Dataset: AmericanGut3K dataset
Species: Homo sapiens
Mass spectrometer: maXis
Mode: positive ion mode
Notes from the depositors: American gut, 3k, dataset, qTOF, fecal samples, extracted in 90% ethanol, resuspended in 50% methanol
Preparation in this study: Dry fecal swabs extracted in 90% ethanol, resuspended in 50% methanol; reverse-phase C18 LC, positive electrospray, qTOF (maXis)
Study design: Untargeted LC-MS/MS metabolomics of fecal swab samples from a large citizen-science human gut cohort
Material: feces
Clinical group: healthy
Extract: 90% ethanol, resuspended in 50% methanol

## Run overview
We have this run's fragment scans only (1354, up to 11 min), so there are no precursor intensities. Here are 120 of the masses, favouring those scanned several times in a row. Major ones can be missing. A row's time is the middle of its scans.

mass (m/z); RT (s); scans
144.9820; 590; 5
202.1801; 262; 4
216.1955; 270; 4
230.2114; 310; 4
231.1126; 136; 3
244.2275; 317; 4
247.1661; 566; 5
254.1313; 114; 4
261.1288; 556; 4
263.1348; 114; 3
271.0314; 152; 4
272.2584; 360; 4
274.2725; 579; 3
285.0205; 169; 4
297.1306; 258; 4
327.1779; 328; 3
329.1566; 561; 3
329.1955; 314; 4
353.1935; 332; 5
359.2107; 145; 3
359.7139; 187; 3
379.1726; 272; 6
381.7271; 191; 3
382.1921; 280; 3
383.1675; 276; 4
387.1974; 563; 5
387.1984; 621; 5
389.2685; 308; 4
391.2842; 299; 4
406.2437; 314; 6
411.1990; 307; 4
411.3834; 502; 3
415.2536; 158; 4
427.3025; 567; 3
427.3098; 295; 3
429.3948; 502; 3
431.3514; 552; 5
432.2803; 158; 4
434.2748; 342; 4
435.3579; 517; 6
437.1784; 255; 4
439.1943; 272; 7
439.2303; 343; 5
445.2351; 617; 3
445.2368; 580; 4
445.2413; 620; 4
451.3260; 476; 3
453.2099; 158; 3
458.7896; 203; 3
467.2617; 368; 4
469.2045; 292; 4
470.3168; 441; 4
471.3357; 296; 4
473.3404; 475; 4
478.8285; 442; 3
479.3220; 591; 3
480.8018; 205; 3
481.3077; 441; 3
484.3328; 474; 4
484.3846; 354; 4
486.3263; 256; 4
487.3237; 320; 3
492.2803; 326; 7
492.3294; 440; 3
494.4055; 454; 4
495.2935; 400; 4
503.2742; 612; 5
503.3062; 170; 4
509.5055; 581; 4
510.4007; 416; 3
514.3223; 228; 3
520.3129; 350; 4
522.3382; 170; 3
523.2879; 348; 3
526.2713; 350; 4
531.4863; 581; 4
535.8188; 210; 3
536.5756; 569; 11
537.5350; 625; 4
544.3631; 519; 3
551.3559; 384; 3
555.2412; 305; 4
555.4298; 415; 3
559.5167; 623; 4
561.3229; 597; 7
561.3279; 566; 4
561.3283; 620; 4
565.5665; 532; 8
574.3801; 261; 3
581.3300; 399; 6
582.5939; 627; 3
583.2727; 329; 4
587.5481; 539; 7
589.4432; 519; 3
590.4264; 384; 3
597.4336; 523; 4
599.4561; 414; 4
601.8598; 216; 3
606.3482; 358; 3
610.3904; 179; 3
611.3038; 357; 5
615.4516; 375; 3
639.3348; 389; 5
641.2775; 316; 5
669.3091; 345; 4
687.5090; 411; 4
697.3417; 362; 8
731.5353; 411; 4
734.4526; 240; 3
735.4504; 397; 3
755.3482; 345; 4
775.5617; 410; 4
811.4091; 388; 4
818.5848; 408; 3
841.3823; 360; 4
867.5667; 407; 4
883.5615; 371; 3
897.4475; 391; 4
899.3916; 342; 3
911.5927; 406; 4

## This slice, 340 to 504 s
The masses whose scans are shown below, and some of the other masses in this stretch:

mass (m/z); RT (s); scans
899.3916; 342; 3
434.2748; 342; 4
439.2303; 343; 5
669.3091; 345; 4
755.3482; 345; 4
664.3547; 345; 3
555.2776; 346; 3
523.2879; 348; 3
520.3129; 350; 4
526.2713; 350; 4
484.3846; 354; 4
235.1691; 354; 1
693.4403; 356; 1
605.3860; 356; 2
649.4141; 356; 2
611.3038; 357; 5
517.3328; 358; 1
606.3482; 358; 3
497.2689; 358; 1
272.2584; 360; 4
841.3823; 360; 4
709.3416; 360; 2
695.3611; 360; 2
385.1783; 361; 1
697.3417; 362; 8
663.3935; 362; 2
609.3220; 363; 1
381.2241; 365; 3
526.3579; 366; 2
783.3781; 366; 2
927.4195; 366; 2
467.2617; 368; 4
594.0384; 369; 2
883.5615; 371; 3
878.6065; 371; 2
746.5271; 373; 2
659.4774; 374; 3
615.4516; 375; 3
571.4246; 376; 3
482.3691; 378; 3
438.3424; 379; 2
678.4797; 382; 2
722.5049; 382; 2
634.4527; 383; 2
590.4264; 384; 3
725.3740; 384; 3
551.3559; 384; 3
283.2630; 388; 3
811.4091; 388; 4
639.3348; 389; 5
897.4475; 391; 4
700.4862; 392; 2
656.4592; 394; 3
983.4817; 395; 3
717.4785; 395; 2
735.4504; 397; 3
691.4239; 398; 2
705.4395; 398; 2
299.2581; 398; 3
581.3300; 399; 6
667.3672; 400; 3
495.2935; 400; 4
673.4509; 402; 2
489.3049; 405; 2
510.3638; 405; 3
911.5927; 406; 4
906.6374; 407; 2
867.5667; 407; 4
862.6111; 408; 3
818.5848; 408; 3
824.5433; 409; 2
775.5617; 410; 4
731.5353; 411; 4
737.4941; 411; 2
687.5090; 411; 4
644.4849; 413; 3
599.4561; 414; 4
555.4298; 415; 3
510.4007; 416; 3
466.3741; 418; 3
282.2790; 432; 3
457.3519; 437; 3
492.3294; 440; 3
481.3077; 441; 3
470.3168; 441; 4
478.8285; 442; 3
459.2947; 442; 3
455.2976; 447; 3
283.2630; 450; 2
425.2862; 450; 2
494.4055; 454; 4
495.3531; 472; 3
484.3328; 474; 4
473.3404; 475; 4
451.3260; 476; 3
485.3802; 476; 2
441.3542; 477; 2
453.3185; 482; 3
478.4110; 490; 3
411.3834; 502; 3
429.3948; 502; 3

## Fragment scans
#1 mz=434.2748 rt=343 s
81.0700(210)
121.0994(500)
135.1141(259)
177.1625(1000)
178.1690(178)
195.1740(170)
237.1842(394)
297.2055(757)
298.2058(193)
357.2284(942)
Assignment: C21H40NO8+; most likely C21H36O8 as [M+NH4]+. No structure assigned. Likely class: Carboxylic acids and derivatives.
Peaks:
- 81.0700 = C6H9+
- 177.1625 = C13H21+
- 195.1740 = C13H23O+
- 237.1842 = C15H25O2+
- 297.2055 = C17H29O4+
- 357.2284 = C19H33O6+ (C2H7NO2 lost)
Structure candidates for C21H36O8 [M+NH4]+, most likely first:
- 0.07 [7-acetyloxy-4,4-bis(3-acetyloxypropyl)heptyl] acetate, CC(=O)OCCCC(CCCOC(C)=O)(CCCOC(C)=O)CCCOC(C)=O
- 0.05 [(2S,3S,4R)-2,3,4-triacetyloxytridecyl] acetate, CCCCCCCCCC(OC(C)=O)C(OC(C)=O)C(COC(C)=O)OC(C)=O
- 0.88 not listed

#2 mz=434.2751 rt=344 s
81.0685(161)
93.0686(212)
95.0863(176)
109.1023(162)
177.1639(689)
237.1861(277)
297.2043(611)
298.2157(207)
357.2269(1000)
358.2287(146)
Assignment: The ion is C21H40NO8+. Likely class: Carboxylic acids and derivatives.
Peaks:
- 95.0863 = C7H11+
- 177.1639 = C13H21+
- 297.2043 = C17H29O4+
- 298.2157 = C20H28NO+
- 357.2269 = C19H33O6+ (C2H7NO2 lost)

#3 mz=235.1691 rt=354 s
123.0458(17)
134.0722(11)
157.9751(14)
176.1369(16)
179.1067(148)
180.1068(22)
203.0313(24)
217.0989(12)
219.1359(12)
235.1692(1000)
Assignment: [M+H]+ of C15H22O2, probably 3,5-Ditert-butyl-4-hydroxybenzaldehyde, CC(C)(C)c1cc(C=O)cc(C(C)(C)C)c1O. A better scan would help confirm this.
Peaks:
- 179.1067 = C11H15O2+ from *c1cc(C=O)cc(C(C)(C)C)c1O
- 235.1692 = C15H23O2+ precursor
Structure candidates for C15H22O2 [M+H]+, most likely first:
- 0.74 3,5-Ditert-butyl-4-hydroxybenzaldehyde, CC(C)(C)c1cc(C=O)cc(C(C)(C)C)c1O
- 0.11 3,5-Di-tert-butylsalicylaldehyde, CC(C)(C)c1cc(C=O)c(O)c(C(C)(C)C)c1
- 0.15 not listed

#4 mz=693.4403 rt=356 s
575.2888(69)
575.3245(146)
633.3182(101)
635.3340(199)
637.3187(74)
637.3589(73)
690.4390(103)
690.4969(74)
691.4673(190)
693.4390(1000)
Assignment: No confident match or formula.

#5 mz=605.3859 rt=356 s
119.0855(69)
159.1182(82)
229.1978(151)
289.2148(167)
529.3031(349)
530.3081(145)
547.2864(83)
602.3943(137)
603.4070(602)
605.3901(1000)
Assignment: The ion is C29H58NaO11+. This ion alone may not settle the call.

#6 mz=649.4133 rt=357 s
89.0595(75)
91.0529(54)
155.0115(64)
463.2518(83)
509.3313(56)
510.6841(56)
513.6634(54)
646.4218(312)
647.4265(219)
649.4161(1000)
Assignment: The ion is C31H62NaO12+. This ion alone may not settle the call.

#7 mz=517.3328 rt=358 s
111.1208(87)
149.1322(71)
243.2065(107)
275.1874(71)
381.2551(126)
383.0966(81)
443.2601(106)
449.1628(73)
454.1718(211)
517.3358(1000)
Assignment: Low-mass fragments fit 149.1322 C11H17+.

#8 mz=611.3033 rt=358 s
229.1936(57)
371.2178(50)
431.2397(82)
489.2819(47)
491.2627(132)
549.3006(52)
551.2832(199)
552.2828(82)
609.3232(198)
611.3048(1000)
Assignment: Ion formula probably C29H48NaO12+. A better scan would help confirm this.
Peaks:
- 371.2178 = C21H32NaO4+
- 431.2397 = C23H36NaO6+
- 549.3006 = C28H46NaO9+ (CH2O3 lost)
- 611.3048 = C29H48NaO12+ precursor

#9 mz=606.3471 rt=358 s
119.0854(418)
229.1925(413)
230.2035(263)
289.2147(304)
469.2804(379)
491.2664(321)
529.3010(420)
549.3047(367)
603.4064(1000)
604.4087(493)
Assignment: Ion formula probably C29H52NO12+. This ion alone may not settle the call.

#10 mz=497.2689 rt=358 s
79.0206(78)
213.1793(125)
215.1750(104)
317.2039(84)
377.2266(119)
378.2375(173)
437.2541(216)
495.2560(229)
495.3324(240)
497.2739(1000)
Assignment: Neutral losses: C6H12O6 to 317.2039.

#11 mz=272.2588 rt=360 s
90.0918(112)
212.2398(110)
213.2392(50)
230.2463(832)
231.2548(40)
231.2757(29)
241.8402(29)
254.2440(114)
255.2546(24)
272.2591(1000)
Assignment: The ion is C16H34NO2+.
Peaks:
- 90.0918 = C4H12NO+
- 230.2463 = C14H32NO+ (C2H2O lost)
- 272.2591 = C16H34NO2+ precursor

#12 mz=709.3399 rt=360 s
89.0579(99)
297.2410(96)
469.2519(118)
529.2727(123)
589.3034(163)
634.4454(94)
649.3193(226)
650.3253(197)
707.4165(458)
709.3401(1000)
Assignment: Ion formula probably C34H54NaO14+.

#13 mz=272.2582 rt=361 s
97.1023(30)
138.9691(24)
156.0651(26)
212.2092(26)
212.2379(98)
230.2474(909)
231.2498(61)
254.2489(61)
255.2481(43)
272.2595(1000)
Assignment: The ion is C16H34NO2+. A better scan would help confirm this.
Peaks:
- 212.2379 = C14H30N+ (C2H4O2 lost)
- 230.2474 = C14H32NO+ (C2H2O lost)
- 254.2489 = C16H32NO+ (H2O lost)
- 272.2595 = C16H34NO2+ precursor

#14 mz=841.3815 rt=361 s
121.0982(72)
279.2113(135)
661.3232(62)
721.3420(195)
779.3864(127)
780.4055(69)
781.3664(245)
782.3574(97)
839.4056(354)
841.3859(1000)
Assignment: Ion formula probably C41H54N8NaO10+. A better scan would help confirm this.
Peaks:
- 279.2113 = C21H27+
- 779.3864 = C40H52N8NaO7+ (CH2O3 lost)
- 782.3574 = C40H51N6NaO9+•
- 841.3859 = C41H54N8NaO10+ precursor

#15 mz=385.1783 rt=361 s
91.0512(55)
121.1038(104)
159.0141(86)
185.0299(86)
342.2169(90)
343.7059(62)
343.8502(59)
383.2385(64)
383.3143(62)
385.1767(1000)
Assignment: Ion formula probably C21H25N2O5+. A better scan would help confirm this.

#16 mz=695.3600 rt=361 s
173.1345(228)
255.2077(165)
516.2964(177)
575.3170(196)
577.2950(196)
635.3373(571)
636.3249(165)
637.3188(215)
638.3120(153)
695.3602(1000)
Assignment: Ion formula probably C36H55O13+. A better scan would help confirm this.

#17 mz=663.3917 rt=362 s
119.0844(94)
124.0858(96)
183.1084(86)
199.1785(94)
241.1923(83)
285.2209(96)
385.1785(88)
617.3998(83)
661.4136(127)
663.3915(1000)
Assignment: Ion formula probably C33H59O13+. A better scan would help confirm this.

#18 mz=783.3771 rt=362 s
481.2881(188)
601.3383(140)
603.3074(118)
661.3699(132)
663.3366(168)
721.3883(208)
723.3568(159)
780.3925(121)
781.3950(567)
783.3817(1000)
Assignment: Neutral losses: C2H4O2 to 723.3568.

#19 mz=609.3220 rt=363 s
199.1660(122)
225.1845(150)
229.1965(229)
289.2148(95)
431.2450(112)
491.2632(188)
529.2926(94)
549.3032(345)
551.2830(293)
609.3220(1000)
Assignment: No annotation.

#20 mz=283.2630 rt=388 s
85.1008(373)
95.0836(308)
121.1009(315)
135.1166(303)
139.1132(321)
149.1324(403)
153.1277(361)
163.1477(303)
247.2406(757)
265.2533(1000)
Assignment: The ion is C18H35O2+.
Peaks:
- 85.1008 = C6H13+
- 121.1009 = C9H13+
- 135.1166 = C10H15+
- 149.1324 = C11H17+
- 153.1277 = C10H17O+
- 247.2406 = C18H31+ (2 H2O lost)
- 265.2533 = C18H33O+ (H2O lost)

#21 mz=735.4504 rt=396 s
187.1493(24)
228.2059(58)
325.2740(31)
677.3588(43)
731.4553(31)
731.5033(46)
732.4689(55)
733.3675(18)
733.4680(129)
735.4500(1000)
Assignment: Ion formula probably C35H68NaO14+. This ion alone may not settle the call.

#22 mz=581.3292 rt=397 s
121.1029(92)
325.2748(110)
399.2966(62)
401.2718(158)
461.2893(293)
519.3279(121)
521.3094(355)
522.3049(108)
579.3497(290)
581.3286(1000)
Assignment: Ion formula probably C31H49O10+. A better scan would help confirm this.

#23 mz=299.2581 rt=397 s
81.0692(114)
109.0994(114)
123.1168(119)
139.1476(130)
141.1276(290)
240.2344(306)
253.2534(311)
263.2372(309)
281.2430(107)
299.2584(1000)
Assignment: The ion is C18H35O3+.

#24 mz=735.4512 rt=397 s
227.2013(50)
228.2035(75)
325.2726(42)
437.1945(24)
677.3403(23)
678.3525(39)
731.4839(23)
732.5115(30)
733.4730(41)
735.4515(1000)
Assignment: Ion formula probably C35H68NaO14+. This ion alone may not settle the call.

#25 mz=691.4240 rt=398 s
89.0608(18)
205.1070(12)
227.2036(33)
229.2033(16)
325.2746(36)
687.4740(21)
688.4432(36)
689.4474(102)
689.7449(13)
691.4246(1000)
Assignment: Ion formula probably C33H64NaO13+. This ion alone may not settle the call.

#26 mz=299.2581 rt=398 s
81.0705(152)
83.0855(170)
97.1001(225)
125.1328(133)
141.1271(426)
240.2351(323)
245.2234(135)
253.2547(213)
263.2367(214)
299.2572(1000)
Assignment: The ion is C18H35O3+. A better scan would help confirm this.

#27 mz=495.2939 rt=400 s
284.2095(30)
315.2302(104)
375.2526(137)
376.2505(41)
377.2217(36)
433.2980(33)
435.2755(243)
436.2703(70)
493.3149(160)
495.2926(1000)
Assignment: C25H44NaO8+; most likely C25H44O8 as [M+Na]+. No structure assigned. A better scan would help confirm this.
Peaks:
- 284.2095 = C18H29NaO+•
- 315.2302 = C19H32NaO2+
- 375.2526 = C23H35O4+
- 435.2755 = C25H39O6+
- 495.2926 = C25H44NaO8+ precursor

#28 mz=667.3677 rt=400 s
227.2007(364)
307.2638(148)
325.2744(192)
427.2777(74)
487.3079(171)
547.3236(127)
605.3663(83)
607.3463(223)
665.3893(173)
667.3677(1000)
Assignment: Neutral losses: C2H4O2 to 607.3463.

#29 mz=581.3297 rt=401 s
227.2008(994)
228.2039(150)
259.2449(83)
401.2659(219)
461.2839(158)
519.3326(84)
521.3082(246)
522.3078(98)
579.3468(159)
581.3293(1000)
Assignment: Ion formula probably C31H49O10+. A better scan would help confirm this.
Peaks:
- 227.2008 = C14H27O2+
- 401.2659 = C25H37O4+
- 519.3326 = C30H47O7+ (CH2O3 lost)
- 521.3082 = C29H45O8+ (C2H4O2 lost)
- 581.3293 = C31H49O10+ precursor

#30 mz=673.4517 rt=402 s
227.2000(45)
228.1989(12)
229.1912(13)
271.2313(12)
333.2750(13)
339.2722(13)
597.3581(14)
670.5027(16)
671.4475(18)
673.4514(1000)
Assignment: Ion formula probably C36H65O11+. A better scan would help confirm this.

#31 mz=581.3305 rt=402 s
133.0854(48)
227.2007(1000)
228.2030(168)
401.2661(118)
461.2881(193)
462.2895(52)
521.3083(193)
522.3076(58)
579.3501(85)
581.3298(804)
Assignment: Ion formula probably C31H49O10+. A better scan would help confirm this.
Peaks:
- 133.0854 = C6H13O3+
- 227.2007 = C14H27O2+
- 401.2661 = C25H37O4+
- 461.2881 = C27H41O6+
- 521.3083 = C29H45O8+ (C2H4O2 lost)
- 581.3298 = C31H49O10+ precursor

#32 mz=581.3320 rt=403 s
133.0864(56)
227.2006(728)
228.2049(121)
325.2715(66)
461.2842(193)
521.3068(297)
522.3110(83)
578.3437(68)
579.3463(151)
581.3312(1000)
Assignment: Ion formula probably C31H49O10+. A better scan would help confirm this.
Peaks:
- 133.0864 = C6H13O3+
- 227.2006 = C14H27O2+
- 325.2715 = C20H37O3+
- 521.3068 = C29H45O8+ (C2H4O2 lost)
- 581.3312 = C31H49O10+ precursor

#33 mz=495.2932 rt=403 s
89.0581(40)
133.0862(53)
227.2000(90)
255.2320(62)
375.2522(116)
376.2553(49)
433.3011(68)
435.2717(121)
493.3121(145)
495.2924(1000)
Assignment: Ion formula probably C25H44NaO8+. A better scan would help confirm this.

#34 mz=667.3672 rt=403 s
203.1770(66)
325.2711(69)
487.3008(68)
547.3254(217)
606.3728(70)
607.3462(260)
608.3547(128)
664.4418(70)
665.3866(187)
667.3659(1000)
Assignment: Neutral losses: C2H4O2 to 607.3462, C6H12O6 to 487.3008.

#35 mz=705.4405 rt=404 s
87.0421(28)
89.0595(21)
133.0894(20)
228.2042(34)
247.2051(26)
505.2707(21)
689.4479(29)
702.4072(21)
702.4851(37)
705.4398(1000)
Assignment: Ion formula probably C36H65O13+. A better scan would help confirm this.

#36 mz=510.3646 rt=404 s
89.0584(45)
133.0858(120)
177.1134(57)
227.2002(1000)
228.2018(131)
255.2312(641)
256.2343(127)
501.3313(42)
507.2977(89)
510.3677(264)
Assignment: C25H52NO9+; most likely C25H48O9 as [M+NH4]+. No structure assigned. A better scan would help confirm this.
Peaks:
- 133.0858 = C6H13O3+
- 227.2002 = C14H27O2+
- 255.2312 = C16H31O2+
- 510.3677 = C25H52NO9+ precursor
Structure candidates for C25H48O9 [M+NH4]+, most likely first:
- 0.34 CCCCCCCCCCCC(=O)OCCOCCOCCOCCOCCOCCC(=O)O
- 0.12 CCCCCCCCCCCC(=O)OCCOCCOCCOCCOCCOCC(=O)OC
- 0.54 not listed

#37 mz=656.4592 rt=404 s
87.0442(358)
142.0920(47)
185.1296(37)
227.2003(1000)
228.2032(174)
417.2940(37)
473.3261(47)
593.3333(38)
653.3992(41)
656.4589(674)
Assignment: Ion formula probably C32H66NO12+. A better scan would help confirm this.
Peaks:
- 87.0442 = C4H7O2+
- 227.2003 = C14H27O2+
- 656.4589 = C32H66NO12+ precursor

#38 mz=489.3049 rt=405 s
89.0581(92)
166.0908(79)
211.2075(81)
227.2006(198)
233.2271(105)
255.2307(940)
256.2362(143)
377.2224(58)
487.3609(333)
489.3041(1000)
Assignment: Ion formula probably C25H45O9+. The call may need more than this one scan.
Peaks:
- 227.2006 = C14H27O2+
- 233.2271 = C17H29+
- 255.2307 = C16H31O2+
- 489.3041 = C25H45O9+ precursor

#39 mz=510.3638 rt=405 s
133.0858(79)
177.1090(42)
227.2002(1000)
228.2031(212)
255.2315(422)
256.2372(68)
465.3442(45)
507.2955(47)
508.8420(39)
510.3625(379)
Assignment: Ion formula probably C25H52NO9+.
Peaks:
- 133.0858 = C6H13O3+
- 227.2002 = C14H27O2+
- 255.2315 = C16H31O2+
- 465.3442 = C24H49O8+ (CH3NO lost)
- 510.3625 = C25H52NO9+ precursor
Structure candidates for C25H48O9 [M+NH4]+, most likely first:
- 0.42 CCCCCCCCCCCC(=O)OCCOCCOCCOCCOCCOCC(=O)OC
- 0.12 CCCCCCCCCCCC(=O)OCCOCCOCCOCCOCCOCCC(=O)O
- 0.46 not listed

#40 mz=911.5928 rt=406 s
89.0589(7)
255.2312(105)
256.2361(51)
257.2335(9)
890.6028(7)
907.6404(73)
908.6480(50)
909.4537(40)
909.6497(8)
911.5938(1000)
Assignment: Likely CCCCCCCCCCCCCC(=O)OCCOCCOCCOCCOCCOCCOCCOCCOCCOCCOCCOCCOCCOCCOCCO or a close isomer (C44H88O17, [M+Na]+).

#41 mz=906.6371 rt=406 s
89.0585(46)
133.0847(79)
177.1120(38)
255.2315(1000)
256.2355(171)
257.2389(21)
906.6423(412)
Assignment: Appears at about the same time as scan 40, and together they fit one molecule, C44H88O17, as [M+Na]+ there and [M+NH4]+ here. Likely CCCCCCCCCCCCCC(=O)OCCOCCOCCOCCOCCOCCOCCOCCOCCOCCOCCOCCOCCOCCOCCO or a close isomer (C44H88O17, [M+NH4]+). Likely class: Fatty Acyls.
Peaks:
- 89.0585 = C4H9O2+
- 133.0847 = C6H13O3+
- 255.2315 = C16H31O2+
- 906.6423 = C44H92NO17+ precursor

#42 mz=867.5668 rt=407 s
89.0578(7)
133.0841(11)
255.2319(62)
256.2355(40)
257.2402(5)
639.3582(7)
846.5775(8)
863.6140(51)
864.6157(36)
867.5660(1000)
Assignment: Ion formula probably C42H84NaO16+. This ion alone may not settle the call.

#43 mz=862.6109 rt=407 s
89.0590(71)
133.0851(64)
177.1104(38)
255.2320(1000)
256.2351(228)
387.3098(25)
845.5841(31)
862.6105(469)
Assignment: Likely CCCCCCCCCCCCCC(=O)OCCOCCOCCOCCOCCOCCOCCOCCOCCOCCOCCOCCOCCOCCO or a close isomer (C42H84O16, [M+NH4]+).
Peaks:
- 89.0590 = C4H9O2+
- 133.0851 = C6H13O3+
- 255.2320 = C16H31O2+
- 862.6105 = C42H88NO16+ precursor

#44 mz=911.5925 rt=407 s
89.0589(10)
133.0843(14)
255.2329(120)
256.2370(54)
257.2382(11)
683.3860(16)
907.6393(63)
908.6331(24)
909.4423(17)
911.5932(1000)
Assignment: Likely CCCCCCCCCCCCCC(=O)OCCOCCOCCOCCOCCOCCOCCOCCOCCOCCOCCOCCOCCOCCOCCO or a close isomer (C44H88O17, [M+Na]+).

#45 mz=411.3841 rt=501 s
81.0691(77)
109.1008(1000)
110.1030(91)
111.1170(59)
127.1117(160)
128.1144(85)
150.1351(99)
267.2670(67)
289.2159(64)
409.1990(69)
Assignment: The ion is C26H51O3+. Likely class: Fatty Acyls.
Peaks:
- 81.0691 = C6H9+
- 109.1008 = C8H13+
- 111.1170 = C8H15+
- 127.1117 = C8H15O+
- 267.2670 = C18H35O+

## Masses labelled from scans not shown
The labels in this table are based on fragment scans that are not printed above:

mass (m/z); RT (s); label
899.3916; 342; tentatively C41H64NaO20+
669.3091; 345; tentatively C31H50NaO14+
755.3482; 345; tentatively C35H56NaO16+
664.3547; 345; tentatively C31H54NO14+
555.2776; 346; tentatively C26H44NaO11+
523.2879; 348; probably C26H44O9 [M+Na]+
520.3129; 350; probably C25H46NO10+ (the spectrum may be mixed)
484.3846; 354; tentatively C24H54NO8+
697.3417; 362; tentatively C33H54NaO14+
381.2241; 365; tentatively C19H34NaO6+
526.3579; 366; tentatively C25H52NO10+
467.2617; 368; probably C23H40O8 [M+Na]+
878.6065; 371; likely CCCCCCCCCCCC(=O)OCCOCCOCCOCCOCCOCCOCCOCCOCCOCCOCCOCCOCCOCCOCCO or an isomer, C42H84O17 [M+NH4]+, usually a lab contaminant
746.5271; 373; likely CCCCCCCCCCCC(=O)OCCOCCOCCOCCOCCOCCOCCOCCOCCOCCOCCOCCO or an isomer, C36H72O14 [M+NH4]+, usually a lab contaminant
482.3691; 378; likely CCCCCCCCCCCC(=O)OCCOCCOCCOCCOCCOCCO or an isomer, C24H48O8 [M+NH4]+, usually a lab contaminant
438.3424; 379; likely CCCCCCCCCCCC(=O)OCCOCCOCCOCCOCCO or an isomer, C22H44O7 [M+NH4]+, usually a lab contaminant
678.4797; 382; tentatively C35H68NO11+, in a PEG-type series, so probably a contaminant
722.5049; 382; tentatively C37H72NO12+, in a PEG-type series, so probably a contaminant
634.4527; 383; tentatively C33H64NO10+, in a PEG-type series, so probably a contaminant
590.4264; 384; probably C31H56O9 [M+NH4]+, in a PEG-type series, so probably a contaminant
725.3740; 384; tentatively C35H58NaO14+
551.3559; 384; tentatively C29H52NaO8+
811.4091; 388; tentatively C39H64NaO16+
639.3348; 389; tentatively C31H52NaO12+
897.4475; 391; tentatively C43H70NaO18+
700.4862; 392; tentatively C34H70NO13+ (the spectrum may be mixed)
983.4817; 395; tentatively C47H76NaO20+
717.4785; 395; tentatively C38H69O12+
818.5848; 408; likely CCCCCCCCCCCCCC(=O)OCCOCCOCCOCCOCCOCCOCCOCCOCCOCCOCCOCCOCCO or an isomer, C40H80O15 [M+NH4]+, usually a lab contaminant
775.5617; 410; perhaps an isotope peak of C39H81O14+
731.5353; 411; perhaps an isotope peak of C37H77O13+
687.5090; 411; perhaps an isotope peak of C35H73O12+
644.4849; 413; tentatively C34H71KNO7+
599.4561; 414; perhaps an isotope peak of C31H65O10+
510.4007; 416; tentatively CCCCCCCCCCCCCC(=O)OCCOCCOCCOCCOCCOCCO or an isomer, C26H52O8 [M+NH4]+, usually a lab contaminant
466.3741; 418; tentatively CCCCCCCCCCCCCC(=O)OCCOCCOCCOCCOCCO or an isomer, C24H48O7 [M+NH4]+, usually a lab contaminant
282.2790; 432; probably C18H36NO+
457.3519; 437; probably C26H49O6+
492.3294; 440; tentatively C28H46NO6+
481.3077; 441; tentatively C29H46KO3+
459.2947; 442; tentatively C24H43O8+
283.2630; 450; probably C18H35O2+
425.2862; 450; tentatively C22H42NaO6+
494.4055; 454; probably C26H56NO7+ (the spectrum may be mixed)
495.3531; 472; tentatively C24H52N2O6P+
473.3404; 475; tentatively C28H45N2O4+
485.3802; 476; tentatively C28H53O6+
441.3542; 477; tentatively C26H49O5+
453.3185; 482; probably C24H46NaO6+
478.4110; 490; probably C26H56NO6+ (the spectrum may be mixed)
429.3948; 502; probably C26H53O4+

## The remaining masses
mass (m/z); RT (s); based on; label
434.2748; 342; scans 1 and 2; probably C21H36O8 [M+NH4]+
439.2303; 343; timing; probably [M+Na]+ of the molecule that gives 434.2748 (C21H36O8)
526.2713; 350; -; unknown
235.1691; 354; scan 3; likely 3,5-Ditert-butyl-4-hydroxybenzaldehyde, C15H22O2 [M+H]+, usually a lab contaminant
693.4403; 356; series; likely a PEG-type polymer or detergent, one of a series with steps of C2H4O
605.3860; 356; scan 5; probably C29H58NaO11+, in a PEG-type series, so probably a contaminant
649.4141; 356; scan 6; probably C31H62NaO12+, in a PEG-type series, so probably a contaminant
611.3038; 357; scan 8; tentatively C29H48NaO12+
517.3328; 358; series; likely a PEG-type polymer or detergent, one of a series with steps of C2H4O
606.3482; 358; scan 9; tentatively C29H52NO12+
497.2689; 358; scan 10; unknown
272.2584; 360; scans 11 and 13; C16H34NO2+
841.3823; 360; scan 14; tentatively C41H54N8NaO10+
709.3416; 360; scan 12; tentatively C34H54NaO14+
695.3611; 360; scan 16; tentatively C36H55O13+
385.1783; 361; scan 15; tentatively C21H25N2O5+
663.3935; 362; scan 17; tentatively C33H59O13+
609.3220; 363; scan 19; unknown
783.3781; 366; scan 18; unknown
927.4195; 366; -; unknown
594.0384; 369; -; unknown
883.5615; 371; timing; probably [M+Na]+ of the molecule that gives 878.6065 (C42H84O17), usually a lab contaminant
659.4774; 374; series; likely a PEG-type polymer or detergent, one of a series with steps of C2H4O
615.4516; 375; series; likely a PEG-type polymer or detergent, one of a series with steps of C2H4O
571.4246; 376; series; likely a PEG-type polymer or detergent, one of a series with steps of C2H4O
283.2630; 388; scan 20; C18H35O2+
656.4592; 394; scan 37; tentatively C32H66NO12+
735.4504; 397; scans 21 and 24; tentatively C35H68NaO14+
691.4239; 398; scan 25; tentatively C33H64NaO13+
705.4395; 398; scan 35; tentatively C36H65O13+
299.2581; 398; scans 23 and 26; probably C18H35O3+
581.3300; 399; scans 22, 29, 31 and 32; tentatively C31H49O10+
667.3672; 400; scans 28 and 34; unknown
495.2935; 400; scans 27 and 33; probably C25H44O8 [M+Na]+
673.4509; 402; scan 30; tentatively C36H65O11+
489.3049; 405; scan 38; tentatively C25H45O9+
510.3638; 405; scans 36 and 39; probably C25H48O9 [M+NH4]+
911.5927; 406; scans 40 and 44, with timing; probably [M+Na]+ of the molecule that gives 906.6374 (C44H88O17), usually a lab contaminant
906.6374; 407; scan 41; likely CCCCCCCCCCCCCC(=O)OCCOCCOCCOCCOCCOCCOCCOCCOCCOCCOCCOCCOCCOCCOCCO or an isomer, C44H88O17 [M+NH4]+, usually a lab contaminant
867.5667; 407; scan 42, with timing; probably [M+Na]+ of the molecule that gives 862.6111 (C42H84O16), usually a lab contaminant
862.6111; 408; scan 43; likely CCCCCCCCCCCCCC(=O)OCCOCCOCCOCCOCCOCCOCCOCCOCCOCCOCCOCCOCCOCCO or an isomer, C42H84O16 [M+NH4]+, usually a lab contaminant
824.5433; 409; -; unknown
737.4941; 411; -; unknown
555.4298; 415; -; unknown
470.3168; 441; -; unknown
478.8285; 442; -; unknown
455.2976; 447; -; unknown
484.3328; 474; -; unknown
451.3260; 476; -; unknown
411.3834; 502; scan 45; C26H51O3+

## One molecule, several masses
- At 342 s, 2 masses probably come from one molecule, C21H36O8: 434.2748 [M+NH4]+ and 439.2303 [M+Na]+.
- At 371 s, 2 masses probably come from one molecule, likely CCCCCCCCCCCC(=O)OCCOCCOCCOCCOCCOCCOCCOCCOCCOCCOCCOCCOCCOCCOCCO or an isomer (C42H84O17), usually a lab contaminant: 878.6065 [M+NH4]+ and 883.5615 [M+Na]+.
- At 407 s, 2 masses probably come from one molecule, likely CCCCCCCCCCCCCC(=O)OCCOCCOCCOCCOCCOCCOCCOCCOCCOCCOCCOCCOCCOCCOCCO or an isomer (C44H88O17), usually a lab contaminant: 906.6374 [M+NH4]+ and 911.5927 [M+Na]+.
- At 408 s, 2 masses probably come from one molecule, likely CCCCCCCCCCCCCC(=O)OCCOCCOCCOCCOCCOCCOCCOCCOCCOCCOCCOCCOCCOCCO or an isomer (C42H84O16), usually a lab contaminant: 862.6111 [M+NH4]+ and 867.5667 [M+Na]+.